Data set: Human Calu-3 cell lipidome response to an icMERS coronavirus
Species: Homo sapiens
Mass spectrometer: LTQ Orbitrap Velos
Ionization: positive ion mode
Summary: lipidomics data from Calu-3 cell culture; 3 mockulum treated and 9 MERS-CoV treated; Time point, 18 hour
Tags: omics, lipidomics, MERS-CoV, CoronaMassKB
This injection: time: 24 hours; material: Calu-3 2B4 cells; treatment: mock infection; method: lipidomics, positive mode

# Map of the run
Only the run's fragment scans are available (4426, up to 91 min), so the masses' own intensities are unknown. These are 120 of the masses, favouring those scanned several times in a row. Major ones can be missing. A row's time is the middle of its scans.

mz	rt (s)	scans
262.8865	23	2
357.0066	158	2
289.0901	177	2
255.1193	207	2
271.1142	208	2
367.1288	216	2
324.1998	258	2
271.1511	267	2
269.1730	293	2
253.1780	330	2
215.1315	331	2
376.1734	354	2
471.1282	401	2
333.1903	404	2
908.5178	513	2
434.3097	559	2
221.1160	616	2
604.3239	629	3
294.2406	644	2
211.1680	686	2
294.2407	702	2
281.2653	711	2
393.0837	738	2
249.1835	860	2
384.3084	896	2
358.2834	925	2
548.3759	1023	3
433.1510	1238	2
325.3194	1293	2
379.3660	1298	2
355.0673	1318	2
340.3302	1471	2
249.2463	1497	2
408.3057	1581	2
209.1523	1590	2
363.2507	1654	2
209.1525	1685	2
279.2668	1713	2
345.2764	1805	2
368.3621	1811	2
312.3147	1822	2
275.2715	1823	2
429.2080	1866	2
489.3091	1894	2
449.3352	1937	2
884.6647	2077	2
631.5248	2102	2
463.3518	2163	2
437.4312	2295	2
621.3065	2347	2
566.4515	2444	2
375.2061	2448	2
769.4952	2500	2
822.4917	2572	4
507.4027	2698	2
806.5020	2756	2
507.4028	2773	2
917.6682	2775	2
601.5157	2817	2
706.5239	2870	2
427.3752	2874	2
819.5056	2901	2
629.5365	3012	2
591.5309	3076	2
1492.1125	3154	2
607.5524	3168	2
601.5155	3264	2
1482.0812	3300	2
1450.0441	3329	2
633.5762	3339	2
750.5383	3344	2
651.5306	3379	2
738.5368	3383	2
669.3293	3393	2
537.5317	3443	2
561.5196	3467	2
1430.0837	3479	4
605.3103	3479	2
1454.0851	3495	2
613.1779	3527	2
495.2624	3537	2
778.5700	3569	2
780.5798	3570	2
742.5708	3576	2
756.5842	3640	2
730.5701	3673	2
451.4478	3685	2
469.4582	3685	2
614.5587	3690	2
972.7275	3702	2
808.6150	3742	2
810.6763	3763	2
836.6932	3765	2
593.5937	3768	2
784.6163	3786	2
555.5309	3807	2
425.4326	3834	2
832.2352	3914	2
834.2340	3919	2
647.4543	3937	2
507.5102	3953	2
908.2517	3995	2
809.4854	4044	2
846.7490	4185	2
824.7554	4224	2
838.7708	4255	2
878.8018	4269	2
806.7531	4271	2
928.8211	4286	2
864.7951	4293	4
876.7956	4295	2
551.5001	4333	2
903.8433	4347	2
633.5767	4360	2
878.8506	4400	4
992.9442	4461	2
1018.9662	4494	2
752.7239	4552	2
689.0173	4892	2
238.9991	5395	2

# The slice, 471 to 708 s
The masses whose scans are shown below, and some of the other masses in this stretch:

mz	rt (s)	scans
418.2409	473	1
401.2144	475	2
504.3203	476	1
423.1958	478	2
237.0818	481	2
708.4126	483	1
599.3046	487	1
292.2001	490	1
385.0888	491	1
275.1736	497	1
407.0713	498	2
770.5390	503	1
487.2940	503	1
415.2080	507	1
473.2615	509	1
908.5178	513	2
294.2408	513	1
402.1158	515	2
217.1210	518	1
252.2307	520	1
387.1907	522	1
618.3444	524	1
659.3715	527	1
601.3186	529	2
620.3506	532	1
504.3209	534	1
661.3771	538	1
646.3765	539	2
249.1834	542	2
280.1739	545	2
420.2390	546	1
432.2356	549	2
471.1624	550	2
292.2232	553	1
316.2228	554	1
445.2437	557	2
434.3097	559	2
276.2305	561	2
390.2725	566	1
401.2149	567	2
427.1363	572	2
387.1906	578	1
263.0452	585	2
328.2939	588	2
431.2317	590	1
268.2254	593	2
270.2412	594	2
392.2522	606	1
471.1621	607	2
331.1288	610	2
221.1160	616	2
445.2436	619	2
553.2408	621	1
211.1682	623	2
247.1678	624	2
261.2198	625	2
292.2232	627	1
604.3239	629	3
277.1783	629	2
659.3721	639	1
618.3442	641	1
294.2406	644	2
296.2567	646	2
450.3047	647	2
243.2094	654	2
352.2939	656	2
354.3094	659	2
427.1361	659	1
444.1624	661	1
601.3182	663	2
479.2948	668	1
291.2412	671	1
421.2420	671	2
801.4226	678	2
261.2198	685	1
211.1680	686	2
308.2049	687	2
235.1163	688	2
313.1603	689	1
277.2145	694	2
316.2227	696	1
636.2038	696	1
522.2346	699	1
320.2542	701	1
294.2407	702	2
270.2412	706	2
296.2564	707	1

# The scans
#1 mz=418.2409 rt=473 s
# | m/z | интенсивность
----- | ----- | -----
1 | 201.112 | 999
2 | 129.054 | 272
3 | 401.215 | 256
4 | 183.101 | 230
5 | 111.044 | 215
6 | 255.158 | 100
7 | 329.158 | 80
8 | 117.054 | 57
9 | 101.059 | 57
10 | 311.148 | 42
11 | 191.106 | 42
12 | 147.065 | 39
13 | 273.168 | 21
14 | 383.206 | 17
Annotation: Level 3: C20H32O8 | [M+NH4]+ | (AA-BD)2 cylic or isomer | O=C1CCCCC(=O)OCCCCOC(=O)CCCCC(=O)OCCCCO1.
Peak assignments: m/z 101.059 C5H9O2+; m/z 111.044 C6H7O2+; m/z 129.054 C6H9O3+; m/z 147.065 C6H11O4+; m/z 183.101 C10H15O3+; m/z 201.112 C10H17O4+; m/z 255.158 C14H23O4+ (loss of C6H13NO4); m/z 401.215 C20H33O8+ (loss of NH3)

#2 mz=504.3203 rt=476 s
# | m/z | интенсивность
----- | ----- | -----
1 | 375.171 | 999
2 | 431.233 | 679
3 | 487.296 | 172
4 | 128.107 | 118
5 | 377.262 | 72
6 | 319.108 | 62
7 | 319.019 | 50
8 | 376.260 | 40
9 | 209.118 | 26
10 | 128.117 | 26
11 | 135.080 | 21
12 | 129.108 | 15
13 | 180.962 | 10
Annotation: Ion formula probably C29H47NO4P+. (p = 0.59).
Peak assignments: m/z 319.108 C17H20O4P+ (loss of C12H27N); m/z 375.171 C21H28O4P+ (loss of C8H19N); m/z 431.233 C25H36O4P+ (loss of C4H11N); m/z 487.296 C29H44O4P+ (loss of NH3)
Structure candidates for C29H43O4P [M+NH4]+, most likely first: CC(C)(C)c1cc2c(c(C(C)(C)C)c1)OP(=O)(O)Oc1c(cc(C(C)(C)C)cc1C(C)(C)C)C2 0.47; none of these 0.53

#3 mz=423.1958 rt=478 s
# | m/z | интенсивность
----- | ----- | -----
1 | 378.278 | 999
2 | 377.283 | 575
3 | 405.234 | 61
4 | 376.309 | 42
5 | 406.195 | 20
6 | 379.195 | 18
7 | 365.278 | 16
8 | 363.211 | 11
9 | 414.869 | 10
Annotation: Elutes with scan 1, and together they fit one molecule, C20H32O8, as [M+NH4]+ there and [M+Na]+ here. The ion is then C20H32NaO8+.

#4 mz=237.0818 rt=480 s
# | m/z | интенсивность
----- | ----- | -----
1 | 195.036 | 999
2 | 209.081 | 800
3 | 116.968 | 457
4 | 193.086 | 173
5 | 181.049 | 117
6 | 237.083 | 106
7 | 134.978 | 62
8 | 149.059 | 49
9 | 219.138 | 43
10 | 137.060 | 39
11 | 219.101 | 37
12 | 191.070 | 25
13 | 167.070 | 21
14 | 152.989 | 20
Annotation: Likely inorganic or metal-containing ion. (p = 0.72)

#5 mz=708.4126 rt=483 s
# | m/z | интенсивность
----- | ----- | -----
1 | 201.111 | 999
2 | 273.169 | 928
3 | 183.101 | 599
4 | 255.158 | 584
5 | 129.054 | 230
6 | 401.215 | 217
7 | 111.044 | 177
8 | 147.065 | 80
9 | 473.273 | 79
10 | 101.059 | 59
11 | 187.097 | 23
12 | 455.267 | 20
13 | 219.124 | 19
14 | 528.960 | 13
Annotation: Likely formula C34H58O14 ([M+NH4]+, ion C34H62NO14+). (p = 0.87).
Peak assignments: m/z 101.059 C5H9O2+; m/z 111.044 C6H7O2+; m/z 129.054 C6H9O3+; m/z 147.065 C6H11O4+; m/z 183.101 C10H15O3+; m/z 201.111 C10H17O4+; m/z 255.158 C14H23O4+; m/z 273.169 C14H25O5+; m/z 401.215 C20H33O8+; m/z 473.273 C24H41O9+

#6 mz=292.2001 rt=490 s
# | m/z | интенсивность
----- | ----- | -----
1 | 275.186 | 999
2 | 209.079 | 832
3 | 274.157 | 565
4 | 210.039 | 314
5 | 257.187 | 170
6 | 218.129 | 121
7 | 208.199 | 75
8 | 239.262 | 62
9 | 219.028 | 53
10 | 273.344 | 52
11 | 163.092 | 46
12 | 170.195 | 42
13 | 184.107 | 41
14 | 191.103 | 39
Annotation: Ion formula C16H26N3O2+; adduct and structure open. A better scan would help confirm this. Much of the strong signal is not assigned to this ion.

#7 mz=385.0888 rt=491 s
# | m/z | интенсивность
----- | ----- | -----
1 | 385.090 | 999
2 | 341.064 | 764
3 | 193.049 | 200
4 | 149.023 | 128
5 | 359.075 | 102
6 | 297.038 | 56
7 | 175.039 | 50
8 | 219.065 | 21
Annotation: Ion formula probably C20H17O8+. (p = 0.87).
Peak assignments: m/z 149.023 C8H5O3+; m/z 175.039 C10H7O3+; m/z 193.049 C10H9O4+ (loss of C10H8O4); m/z 297.038 C16H9O6+ (loss of C4H8O2); m/z 341.064 C18H13O7+ (loss of C2H4O); m/z 359.075 C18H15O8+ (loss of C2H2); m/z 385.090 C20H17O8+ precursor

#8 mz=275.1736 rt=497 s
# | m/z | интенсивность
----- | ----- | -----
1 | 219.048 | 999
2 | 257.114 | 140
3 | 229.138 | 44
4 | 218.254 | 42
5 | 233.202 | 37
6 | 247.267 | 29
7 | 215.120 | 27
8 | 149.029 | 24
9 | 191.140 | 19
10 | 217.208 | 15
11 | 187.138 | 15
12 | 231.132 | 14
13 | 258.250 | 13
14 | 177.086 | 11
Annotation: Ion formula probably C16H23N2O2+. A better scan would help confirm this. Much of the strong signal is not assigned to this ion.

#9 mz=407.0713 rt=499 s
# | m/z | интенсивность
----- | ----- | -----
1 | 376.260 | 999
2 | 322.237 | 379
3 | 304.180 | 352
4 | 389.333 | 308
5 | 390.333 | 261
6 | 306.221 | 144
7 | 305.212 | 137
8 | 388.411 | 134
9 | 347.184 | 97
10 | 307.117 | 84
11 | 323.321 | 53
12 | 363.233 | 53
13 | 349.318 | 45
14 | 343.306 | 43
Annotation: Ion formula probably C20H16NaO8+. This ion alone may not settle the call. Much of the strong signal is not assigned to this ion.

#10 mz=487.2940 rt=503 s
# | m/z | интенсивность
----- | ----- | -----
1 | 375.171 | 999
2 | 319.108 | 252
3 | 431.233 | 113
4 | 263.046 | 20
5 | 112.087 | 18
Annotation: [M+H]+ of C29H43O4P; best candidate, uncertain: CC(C)(C)c1cc2c(c(C(C)(C)C)c1)OP(=O)(O)Oc1c(cc(C(C)(C)C)cc1C(C)(C)C)C2. (p = 0.54).
Peak assignments: m/z 319.108 C17H20O4P+ (loss of C12H24); m/z 375.171 C21H28O4P+ (loss of C8H16); m/z 431.233 C25H36O4P+ (loss of C4H8)
Structure candidates for C29H43O4P [M+H]+, most likely first: CC(C)(C)c1cc2c(c(C(C)(C)C)c1)OP(=O)(O)Oc1c(cc(C(C)(C)C)cc1C(C)(C)C)C2 0.54; CC(C)(C)c1ccc2c(C(C)(C)C)c1Cc1c(C(C)(C)C)ccc(c1C(C)(C)C)OP(=O)(O)O2 0.04; COP1(=O)Oc2c(cc(C(C)(C)C)cc2C(C)(C)C)-c2cc(C(C)(C)C)cc(C(C)(C)C)c2O1 0.04; CC(C)(C)c1cc2c(c(C(C)(C)C)c1)Cc1c(cc(C(C)(C)C)cc1C(C)(C)C)OP(=O)(O)O2 0.04; none of these 0.34

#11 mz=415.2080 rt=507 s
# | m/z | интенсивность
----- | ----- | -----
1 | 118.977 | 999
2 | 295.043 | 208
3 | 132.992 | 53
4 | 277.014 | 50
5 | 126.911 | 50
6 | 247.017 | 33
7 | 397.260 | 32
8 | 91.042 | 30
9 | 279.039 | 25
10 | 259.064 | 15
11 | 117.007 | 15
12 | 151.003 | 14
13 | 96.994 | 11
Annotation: Ion formula probably C24H31O6+. A better scan would help confirm this. Much of the strong signal is not assigned to this ion.

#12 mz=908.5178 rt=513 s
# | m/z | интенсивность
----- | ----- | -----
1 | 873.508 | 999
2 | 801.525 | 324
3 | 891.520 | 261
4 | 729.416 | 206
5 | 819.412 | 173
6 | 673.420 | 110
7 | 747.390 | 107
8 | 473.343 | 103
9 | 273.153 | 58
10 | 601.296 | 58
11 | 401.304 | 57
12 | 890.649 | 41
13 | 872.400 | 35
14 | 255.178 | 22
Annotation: Ion formula probably C44H78NO18+. A better scan would help confirm this. (p = 0.73).
Peak assignments: m/z 401.304 C26H41O3+; m/z 729.416 C41H61O11+; m/z 801.525 C42H75NO13+•; m/z 873.508 C44H75NO16+•; m/z 891.520 C44H77NO17+•

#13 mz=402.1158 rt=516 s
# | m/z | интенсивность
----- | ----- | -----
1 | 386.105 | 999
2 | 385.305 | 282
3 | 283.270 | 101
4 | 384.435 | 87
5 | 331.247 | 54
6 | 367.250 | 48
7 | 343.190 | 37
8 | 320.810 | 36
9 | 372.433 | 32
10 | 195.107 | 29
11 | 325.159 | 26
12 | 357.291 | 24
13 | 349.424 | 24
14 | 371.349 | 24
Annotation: Ion formula probably C20H20NO8+. A better scan would help confirm this. Much of the strong signal is not assigned to this ion.

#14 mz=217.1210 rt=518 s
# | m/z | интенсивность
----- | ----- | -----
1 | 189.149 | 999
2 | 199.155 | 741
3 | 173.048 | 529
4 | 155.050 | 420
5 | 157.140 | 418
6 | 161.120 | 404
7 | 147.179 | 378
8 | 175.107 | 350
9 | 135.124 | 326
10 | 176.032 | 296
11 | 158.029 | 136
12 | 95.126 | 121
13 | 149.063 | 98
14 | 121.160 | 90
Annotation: Ion formula C14H17O2+; adduct and structure open. A better scan would help confirm this. Much of the strong signal is not assigned to this ion.

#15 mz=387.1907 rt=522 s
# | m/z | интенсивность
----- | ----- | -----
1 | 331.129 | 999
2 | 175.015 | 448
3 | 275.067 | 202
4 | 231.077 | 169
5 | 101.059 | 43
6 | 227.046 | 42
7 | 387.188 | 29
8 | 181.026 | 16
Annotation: Tentative formulas, best first: C19H32O6P+ 0.54. The first would be C19H31O6P as [M+H]+. Under C19H32O6P+: fragment formulas: 331.129 C15H24O6P+, 275.067 C11H16O6P+, 231.077 C10H16O4P+, 227.046 C10H12O4P+, 175.015 C6H8O4P+, 101.059 C5H9O2+. Losses from the precursor: C4H8 to 331.129.

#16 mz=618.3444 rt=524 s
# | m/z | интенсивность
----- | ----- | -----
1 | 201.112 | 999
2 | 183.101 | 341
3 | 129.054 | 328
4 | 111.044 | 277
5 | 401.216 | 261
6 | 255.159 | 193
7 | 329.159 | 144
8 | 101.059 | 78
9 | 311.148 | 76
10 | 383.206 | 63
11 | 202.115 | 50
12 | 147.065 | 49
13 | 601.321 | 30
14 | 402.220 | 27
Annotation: [M+NH4]+ of C30H48O12; best candidate, uncertain: (AA-BD)3 cyclic, O=C1CCCCC(=O)OCCCCOC(=O)CCCCC(=O)OCCCCOC(=O)CCCCC(=O)OCCCCO1. (p = 0.67). Likely class: Carboxylic acids and derivatives.
Peak assignments: m/z 101.059 C5H9O2+; m/z 111.044 C6H7O2+; m/z 129.054 C6H9O3+; m/z 147.065 C6H11O4+; m/z 183.101 C10H15O3+; m/z 201.112 C10H17O4+; m/z 255.159 C14H23O4+; m/z 311.148 C16H23O6+; m/z 329.159 C16H25O7+; m/z 383.206 C20H31O7+; m/z 401.216 C20H33O8+
Structure candidates for C30H48O12 [M+NH4]+, most likely first: (AA-BD)3 cyclic, O=C1CCCCC(=O)OCCCCOC(=O)CCCCC(=O)OCCCCOC(=O)CCCCC(=O)OCCCCO1 0.67; none of these 0.33

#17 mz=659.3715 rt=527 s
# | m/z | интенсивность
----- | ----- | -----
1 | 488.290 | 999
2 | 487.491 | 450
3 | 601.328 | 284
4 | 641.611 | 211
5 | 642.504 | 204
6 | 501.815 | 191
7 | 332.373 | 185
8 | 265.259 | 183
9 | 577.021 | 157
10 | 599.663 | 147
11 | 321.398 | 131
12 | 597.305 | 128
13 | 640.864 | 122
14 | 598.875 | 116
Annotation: Ion formula probably C35H56NaO10+. Much of the strong signal is not assigned to this ion.

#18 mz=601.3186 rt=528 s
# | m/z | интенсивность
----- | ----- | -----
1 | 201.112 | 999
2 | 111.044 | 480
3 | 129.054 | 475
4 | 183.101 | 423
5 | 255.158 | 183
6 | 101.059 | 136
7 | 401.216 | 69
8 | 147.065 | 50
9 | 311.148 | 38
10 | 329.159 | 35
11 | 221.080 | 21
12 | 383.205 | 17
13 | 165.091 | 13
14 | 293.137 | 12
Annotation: [M+H]+ of C30H48O12, probably (AA-BD)3 cyclic, O=C1CCCCC(=O)OCCCCOC(=O)CCCCC(=O)OCCCCOC(=O)CCCCC(=O)OCCCCO1. (p = 0.81).
Peak assignments: m/z 101.059 C5H9O2+; m/z 111.044 C6H7O2+; m/z 129.054 C6H9O3+; m/z 147.065 C6H11O4+; m/z 183.101 C10H15O3+; m/z 201.112 C10H17O4+; m/z 255.158 C14H23O4+; m/z 401.216 C20H33O8+
Structure candidates for C30H48O12 [M+H]+, most likely first: (AA-BD)3 cyclic, O=C1CCCCC(=O)OCCCCOC(=O)CCCCC(=O)OCCCCOC(=O)CCCCC(=O)OCCCCO1 0.81; none of these 0.19

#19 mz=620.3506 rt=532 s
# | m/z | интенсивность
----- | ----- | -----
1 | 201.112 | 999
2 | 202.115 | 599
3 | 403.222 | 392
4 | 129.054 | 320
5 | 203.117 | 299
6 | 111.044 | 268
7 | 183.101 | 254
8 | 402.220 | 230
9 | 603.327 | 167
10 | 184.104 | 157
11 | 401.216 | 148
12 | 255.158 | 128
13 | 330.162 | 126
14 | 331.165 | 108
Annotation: Ion formula probably C30H52NO12+. What was isolated is the M+2 isotope of that ion.

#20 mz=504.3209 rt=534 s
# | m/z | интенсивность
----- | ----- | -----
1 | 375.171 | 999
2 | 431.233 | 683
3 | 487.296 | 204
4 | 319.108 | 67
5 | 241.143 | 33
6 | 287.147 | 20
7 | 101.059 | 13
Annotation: Ion formula probably C29H47NO4P+. (p = 0.59).
Peak assignments: m/z 319.108 C17H20O4P+ (loss of C12H27N); m/z 375.171 C21H28O4P+ (loss of C8H19N); m/z 431.233 C25H36O4P+ (loss of C4H11N); m/z 487.296 C29H44O4P+ (loss of NH3)
Structure candidates for C29H43O4P [M+NH4]+, most likely first: CC(C)(C)c1cc2c(c(C(C)(C)C)c1)OP(=O)(O)Oc1c(cc(C(C)(C)C)cc1C(C)(C)C)C2 0.47; none of these 0.53

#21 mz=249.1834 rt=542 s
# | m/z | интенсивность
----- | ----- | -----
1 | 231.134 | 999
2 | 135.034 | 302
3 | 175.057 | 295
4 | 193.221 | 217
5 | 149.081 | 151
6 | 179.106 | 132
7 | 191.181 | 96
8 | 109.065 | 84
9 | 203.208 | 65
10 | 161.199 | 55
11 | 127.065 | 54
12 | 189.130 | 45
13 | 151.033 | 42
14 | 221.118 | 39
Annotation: Ion formula C16H25O2+; adduct and structure open. A better scan would help confirm this. Much of the strong signal is not assigned to this ion.

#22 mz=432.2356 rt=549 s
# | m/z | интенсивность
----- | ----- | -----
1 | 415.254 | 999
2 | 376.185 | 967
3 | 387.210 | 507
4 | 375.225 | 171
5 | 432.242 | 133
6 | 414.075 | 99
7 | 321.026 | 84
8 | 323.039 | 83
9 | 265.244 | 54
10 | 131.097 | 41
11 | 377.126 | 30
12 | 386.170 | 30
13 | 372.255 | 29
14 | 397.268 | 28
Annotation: Ion formula probably C24H34NO6+. This ion alone may not settle the call. Much of the strong signal is not assigned to this ion.

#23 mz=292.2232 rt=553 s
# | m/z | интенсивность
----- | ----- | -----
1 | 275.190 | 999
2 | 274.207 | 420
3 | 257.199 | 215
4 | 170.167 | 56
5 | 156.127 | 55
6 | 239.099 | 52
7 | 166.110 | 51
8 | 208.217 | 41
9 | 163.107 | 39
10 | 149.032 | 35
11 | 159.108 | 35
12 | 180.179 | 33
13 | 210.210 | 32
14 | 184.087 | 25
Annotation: Ion formula probably C16H31NNaO2+. This ion alone may not settle the call. Much of the strong signal is not assigned to this ion.

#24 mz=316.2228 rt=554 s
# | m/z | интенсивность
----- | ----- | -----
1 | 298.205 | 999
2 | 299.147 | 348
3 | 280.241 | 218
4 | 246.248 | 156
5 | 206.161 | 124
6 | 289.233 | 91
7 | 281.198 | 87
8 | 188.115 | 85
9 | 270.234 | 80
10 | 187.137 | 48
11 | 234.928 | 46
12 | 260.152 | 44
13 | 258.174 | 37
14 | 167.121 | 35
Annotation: Ion formula C18H31NNaO2+; adduct and structure open. This ion alone may not settle the call. Much of the strong signal is not assigned to this ion.

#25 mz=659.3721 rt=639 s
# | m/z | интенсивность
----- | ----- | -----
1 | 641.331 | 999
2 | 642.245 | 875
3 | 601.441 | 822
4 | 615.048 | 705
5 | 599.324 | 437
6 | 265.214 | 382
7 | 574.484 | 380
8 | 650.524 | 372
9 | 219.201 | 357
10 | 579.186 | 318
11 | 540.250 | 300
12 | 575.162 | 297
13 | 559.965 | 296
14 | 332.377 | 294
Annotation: Ion formula probably C35H56NaO10+. Much of the strong signal is not assigned to this ion.

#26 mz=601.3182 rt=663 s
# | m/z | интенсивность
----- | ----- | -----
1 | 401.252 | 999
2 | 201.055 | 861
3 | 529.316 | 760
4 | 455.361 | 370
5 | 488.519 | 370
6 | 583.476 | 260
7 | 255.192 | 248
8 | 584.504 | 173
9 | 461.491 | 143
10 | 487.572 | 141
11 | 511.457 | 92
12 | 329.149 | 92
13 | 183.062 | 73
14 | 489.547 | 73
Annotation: Ion formula C30H49O12+; adduct and structure open. A better scan would help confirm this. Much of the strong signal is not assigned to this ion.

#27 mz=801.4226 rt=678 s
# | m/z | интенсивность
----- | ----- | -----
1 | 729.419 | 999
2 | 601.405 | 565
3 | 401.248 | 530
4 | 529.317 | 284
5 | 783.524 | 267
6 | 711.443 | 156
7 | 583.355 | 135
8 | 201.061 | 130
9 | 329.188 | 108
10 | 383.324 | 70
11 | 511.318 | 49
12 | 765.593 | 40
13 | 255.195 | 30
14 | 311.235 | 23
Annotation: Ion formula probably C40H65O16+. A better scan would help confirm this.

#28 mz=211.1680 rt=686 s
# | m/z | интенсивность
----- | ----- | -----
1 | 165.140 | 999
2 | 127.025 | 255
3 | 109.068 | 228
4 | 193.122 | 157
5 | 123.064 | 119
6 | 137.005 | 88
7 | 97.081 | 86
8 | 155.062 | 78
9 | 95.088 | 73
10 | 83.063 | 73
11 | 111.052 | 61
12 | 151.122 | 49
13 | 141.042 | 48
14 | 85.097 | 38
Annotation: Ion formula C13H23O2+; adduct and structure open. A better scan would help confirm this. Much of the strong signal is not assigned to this ion.

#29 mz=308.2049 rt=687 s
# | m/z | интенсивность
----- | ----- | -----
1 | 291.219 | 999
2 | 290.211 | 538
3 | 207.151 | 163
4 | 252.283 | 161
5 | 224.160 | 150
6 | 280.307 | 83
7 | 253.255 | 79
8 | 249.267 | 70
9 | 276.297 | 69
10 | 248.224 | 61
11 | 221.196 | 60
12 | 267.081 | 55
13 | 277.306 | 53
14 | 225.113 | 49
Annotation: Ion formula probably C14H30NO6+. This ion alone may not settle the call. Much of the strong signal is not assigned to this ion.

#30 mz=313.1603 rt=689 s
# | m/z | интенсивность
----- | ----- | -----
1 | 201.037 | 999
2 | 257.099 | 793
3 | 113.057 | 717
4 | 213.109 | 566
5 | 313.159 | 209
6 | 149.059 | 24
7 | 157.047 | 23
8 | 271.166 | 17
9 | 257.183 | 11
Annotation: Likely formula C14H26O6 ([M+Na]+, ion C14H26NaO6+). (p = 0.74).
Peak assignments: m/z 113.057 C4H10NaO2+; m/z 201.037 C6H10NaO6+ (loss of C8H16); m/z 213.109 C9H18NaO4+ (loss of C5H8O2); m/z 257.099 C10H18NaO6+ (loss of C4H8); m/z 313.159 C14H26NaO6+ precursor
Structure candidates for C14H26O6 [M+Na]+, most likely first: CC(C)(C)OC(=O)OCCCCOC(=O)OC(C)(C)C (in silico) 0.14; none of these 0.86

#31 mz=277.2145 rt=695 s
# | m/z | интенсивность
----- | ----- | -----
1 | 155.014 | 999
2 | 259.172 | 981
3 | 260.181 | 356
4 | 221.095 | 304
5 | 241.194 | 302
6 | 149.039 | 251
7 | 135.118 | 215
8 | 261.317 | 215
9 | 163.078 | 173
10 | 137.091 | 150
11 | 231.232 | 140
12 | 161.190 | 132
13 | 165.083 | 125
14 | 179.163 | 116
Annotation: Ion formula C18H29O2+; adduct and structure open. A better scan would help confirm this. Much of the strong signal is not assigned to this ion.

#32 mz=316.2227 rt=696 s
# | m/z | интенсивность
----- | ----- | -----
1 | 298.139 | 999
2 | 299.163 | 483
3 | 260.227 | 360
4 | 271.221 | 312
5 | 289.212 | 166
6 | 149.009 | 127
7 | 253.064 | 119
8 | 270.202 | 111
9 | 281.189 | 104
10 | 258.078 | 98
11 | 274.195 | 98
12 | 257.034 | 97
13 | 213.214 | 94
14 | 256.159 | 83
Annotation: Ion formula probably C18H31NNaO2+. This ion alone may not settle the call.

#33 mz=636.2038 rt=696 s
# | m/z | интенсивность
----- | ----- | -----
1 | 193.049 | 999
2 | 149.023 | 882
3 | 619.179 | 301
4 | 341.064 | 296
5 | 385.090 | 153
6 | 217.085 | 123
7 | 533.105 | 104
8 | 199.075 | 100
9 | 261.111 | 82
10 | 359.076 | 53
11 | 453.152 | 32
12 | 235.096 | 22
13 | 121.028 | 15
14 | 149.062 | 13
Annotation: Likely formula C33H30O12 ([M+NH4]+, ion C33H34NO12+). (p = 0.87).
Peak assignments: m/z 149.023 C8H5O3+; m/z 193.049 C10H9O4+; m/z 199.075 C13H11O2+; m/z 217.085 C13H13O3+; m/z 261.111 C15H17O4+; m/z 341.064 C18H13O7+; m/z 359.076 C18H15O8+; m/z 385.090 C20H17O8+; m/z 533.105 C28H21O11+ (loss of C5H13NO); m/z 619.179 C33H31O12+ (loss of NH3)

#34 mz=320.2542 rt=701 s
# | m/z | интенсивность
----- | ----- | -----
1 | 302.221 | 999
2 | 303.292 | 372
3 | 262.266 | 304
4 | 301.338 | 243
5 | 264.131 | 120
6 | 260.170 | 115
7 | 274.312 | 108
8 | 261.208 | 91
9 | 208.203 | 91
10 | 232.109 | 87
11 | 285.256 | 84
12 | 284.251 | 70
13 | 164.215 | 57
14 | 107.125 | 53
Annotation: Ion formula probably C18H35NNaO2+. This ion alone may not settle the call.

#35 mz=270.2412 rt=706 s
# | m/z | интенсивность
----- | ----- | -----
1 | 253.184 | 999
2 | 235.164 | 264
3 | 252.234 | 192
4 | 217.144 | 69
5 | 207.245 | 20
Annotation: Ion formula probably C16H32NO2+. A better scan would help confirm this. Much of the strong signal is not assigned to this ion.

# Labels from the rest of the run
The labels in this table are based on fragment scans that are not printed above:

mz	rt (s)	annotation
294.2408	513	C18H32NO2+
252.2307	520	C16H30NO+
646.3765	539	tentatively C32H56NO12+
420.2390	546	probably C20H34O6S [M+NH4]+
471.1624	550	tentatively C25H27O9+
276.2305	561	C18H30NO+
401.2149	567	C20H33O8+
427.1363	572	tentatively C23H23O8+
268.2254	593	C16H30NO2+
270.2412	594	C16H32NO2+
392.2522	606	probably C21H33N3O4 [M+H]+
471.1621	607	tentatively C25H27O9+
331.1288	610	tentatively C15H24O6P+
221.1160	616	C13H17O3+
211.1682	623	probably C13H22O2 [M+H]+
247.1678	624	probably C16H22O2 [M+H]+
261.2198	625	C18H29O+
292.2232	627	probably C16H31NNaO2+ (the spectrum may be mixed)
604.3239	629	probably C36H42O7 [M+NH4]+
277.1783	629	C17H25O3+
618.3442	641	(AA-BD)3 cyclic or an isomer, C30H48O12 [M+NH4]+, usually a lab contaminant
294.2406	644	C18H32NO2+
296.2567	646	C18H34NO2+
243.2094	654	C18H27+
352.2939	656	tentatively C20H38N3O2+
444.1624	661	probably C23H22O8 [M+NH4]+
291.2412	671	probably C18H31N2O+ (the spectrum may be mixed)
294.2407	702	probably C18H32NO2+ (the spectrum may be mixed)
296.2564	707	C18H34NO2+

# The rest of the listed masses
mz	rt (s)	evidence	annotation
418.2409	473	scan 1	tentatively (AA-BD)2 cylic or an isomer, C20H32O8 [M+NH4]+, usually a lab contaminant
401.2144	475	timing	probably [M+H]+ of the molecule that gives 418.2409 (tentatively (AA-BD)2 cylic or an isomer), usually a lab contaminant
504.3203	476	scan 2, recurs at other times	tentatively C29H47NO4P+ (perhaps background, or a peak's tail)
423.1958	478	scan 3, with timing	probably [M+Na]+ of the molecule that gives 418.2409 (tentatively (AA-BD)2 cylic or an isomer), usually a lab contaminant
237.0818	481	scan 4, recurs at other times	probably an inorganic or metal-containing ion (perhaps background, or a peak's tail)
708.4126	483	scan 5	probably C34H58O14 [M+NH4]+
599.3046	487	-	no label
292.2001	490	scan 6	probably C16H26N3O2+ (the spectrum may be mixed)
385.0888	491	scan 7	tentatively C20H17O8+
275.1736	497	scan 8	tentatively C16H23N2O2+ (the spectrum may be mixed)
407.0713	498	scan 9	tentatively C20H16NaO8+ (the spectrum may be mixed)
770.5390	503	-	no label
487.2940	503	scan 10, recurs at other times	tentatively CC(C)(C)c1cc2c(c(C(C)(C)C)c1)OP(=O)(O)Oc1c(cc(C(C)(C)C)cc1C(C)(C)C)C2, C29H43O4P [M+H]+, usually a lab contaminant (perhaps background, or a peak's tail)
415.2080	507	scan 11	tentatively C24H31O6+ (the spectrum may be mixed)
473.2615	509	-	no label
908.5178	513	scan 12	tentatively C44H78NO18+
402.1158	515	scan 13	tentatively C20H20NO8+ (the spectrum may be mixed)
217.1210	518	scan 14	probably C14H17O2+ (the spectrum may be mixed)
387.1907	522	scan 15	no label
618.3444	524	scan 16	tentatively (AA-BD)3 cyclic, C30H48O12 [M+NH4]+, usually a lab contaminant
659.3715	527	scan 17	tentatively C35H56NaO10+ (the spectrum may be mixed)
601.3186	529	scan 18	likely (AA-BD)3 cyclic, C30H48O12 [M+H]+, usually a lab contaminant
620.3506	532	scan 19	perhaps an isotope peak of C30H52NO12+
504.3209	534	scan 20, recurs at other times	tentatively C29H47NO4P+ (perhaps background, or a peak's tail)
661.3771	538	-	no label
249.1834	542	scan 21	probably C16H25O2+ (the spectrum may be mixed)
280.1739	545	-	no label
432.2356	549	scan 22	tentatively C24H34NO6+ (the spectrum may be mixed)
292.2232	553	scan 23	tentatively C16H31NNaO2+ (the spectrum may be mixed)
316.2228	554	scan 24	probably C18H31NNaO2+ (the spectrum may be mixed)
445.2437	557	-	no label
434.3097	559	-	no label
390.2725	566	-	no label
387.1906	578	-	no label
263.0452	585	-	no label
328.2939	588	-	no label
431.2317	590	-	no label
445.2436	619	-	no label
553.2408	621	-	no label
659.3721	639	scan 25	tentatively C35H56NaO10+ (the spectrum may be mixed)
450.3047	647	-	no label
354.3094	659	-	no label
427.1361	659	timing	probably [M+H]+ of the molecule that gives 444.1624 (C23H22O8)
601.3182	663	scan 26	probably C30H49O12+ (the spectrum may be mixed)
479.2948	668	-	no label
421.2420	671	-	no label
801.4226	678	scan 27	tentatively C40H65O16+
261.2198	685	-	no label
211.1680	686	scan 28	probably C13H23O2+ (the spectrum may be mixed)
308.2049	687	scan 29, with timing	probably [M+NH4]+ of the molecule that gives 313.1603 (C14H26O6)
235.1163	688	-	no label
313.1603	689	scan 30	probably C14H26O6 [M+Na]+
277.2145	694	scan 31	probably C18H29O2+ (the spectrum may be mixed)
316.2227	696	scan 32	tentatively C18H31NNaO2+
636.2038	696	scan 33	probably C33H30O12 [M+NH4]+
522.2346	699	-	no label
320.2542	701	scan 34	tentatively C18H35NNaO2+
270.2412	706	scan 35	tentatively C16H32NO2+ (the spectrum may be mixed)

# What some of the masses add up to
- At 473 s, 3 masses probably come from one molecule, tentatively (AA-BD)2 cylic or an isomer (C20H32O8), usually a lab contaminant: 418.2409 [M+NH4]+, 401.2144 [M+H]+ and 423.1958 [M+Na]+.
- At 661 s, 2 masses probably come from one molecule, C23H22O8: 444.1624 [M+NH4]+ and 427.1361 [M+H]+.
- At 689 s, 2 masses probably come from one molecule, C14H26O6: 313.1603 [M+Na]+ and 308.2049 [M+NH4]+.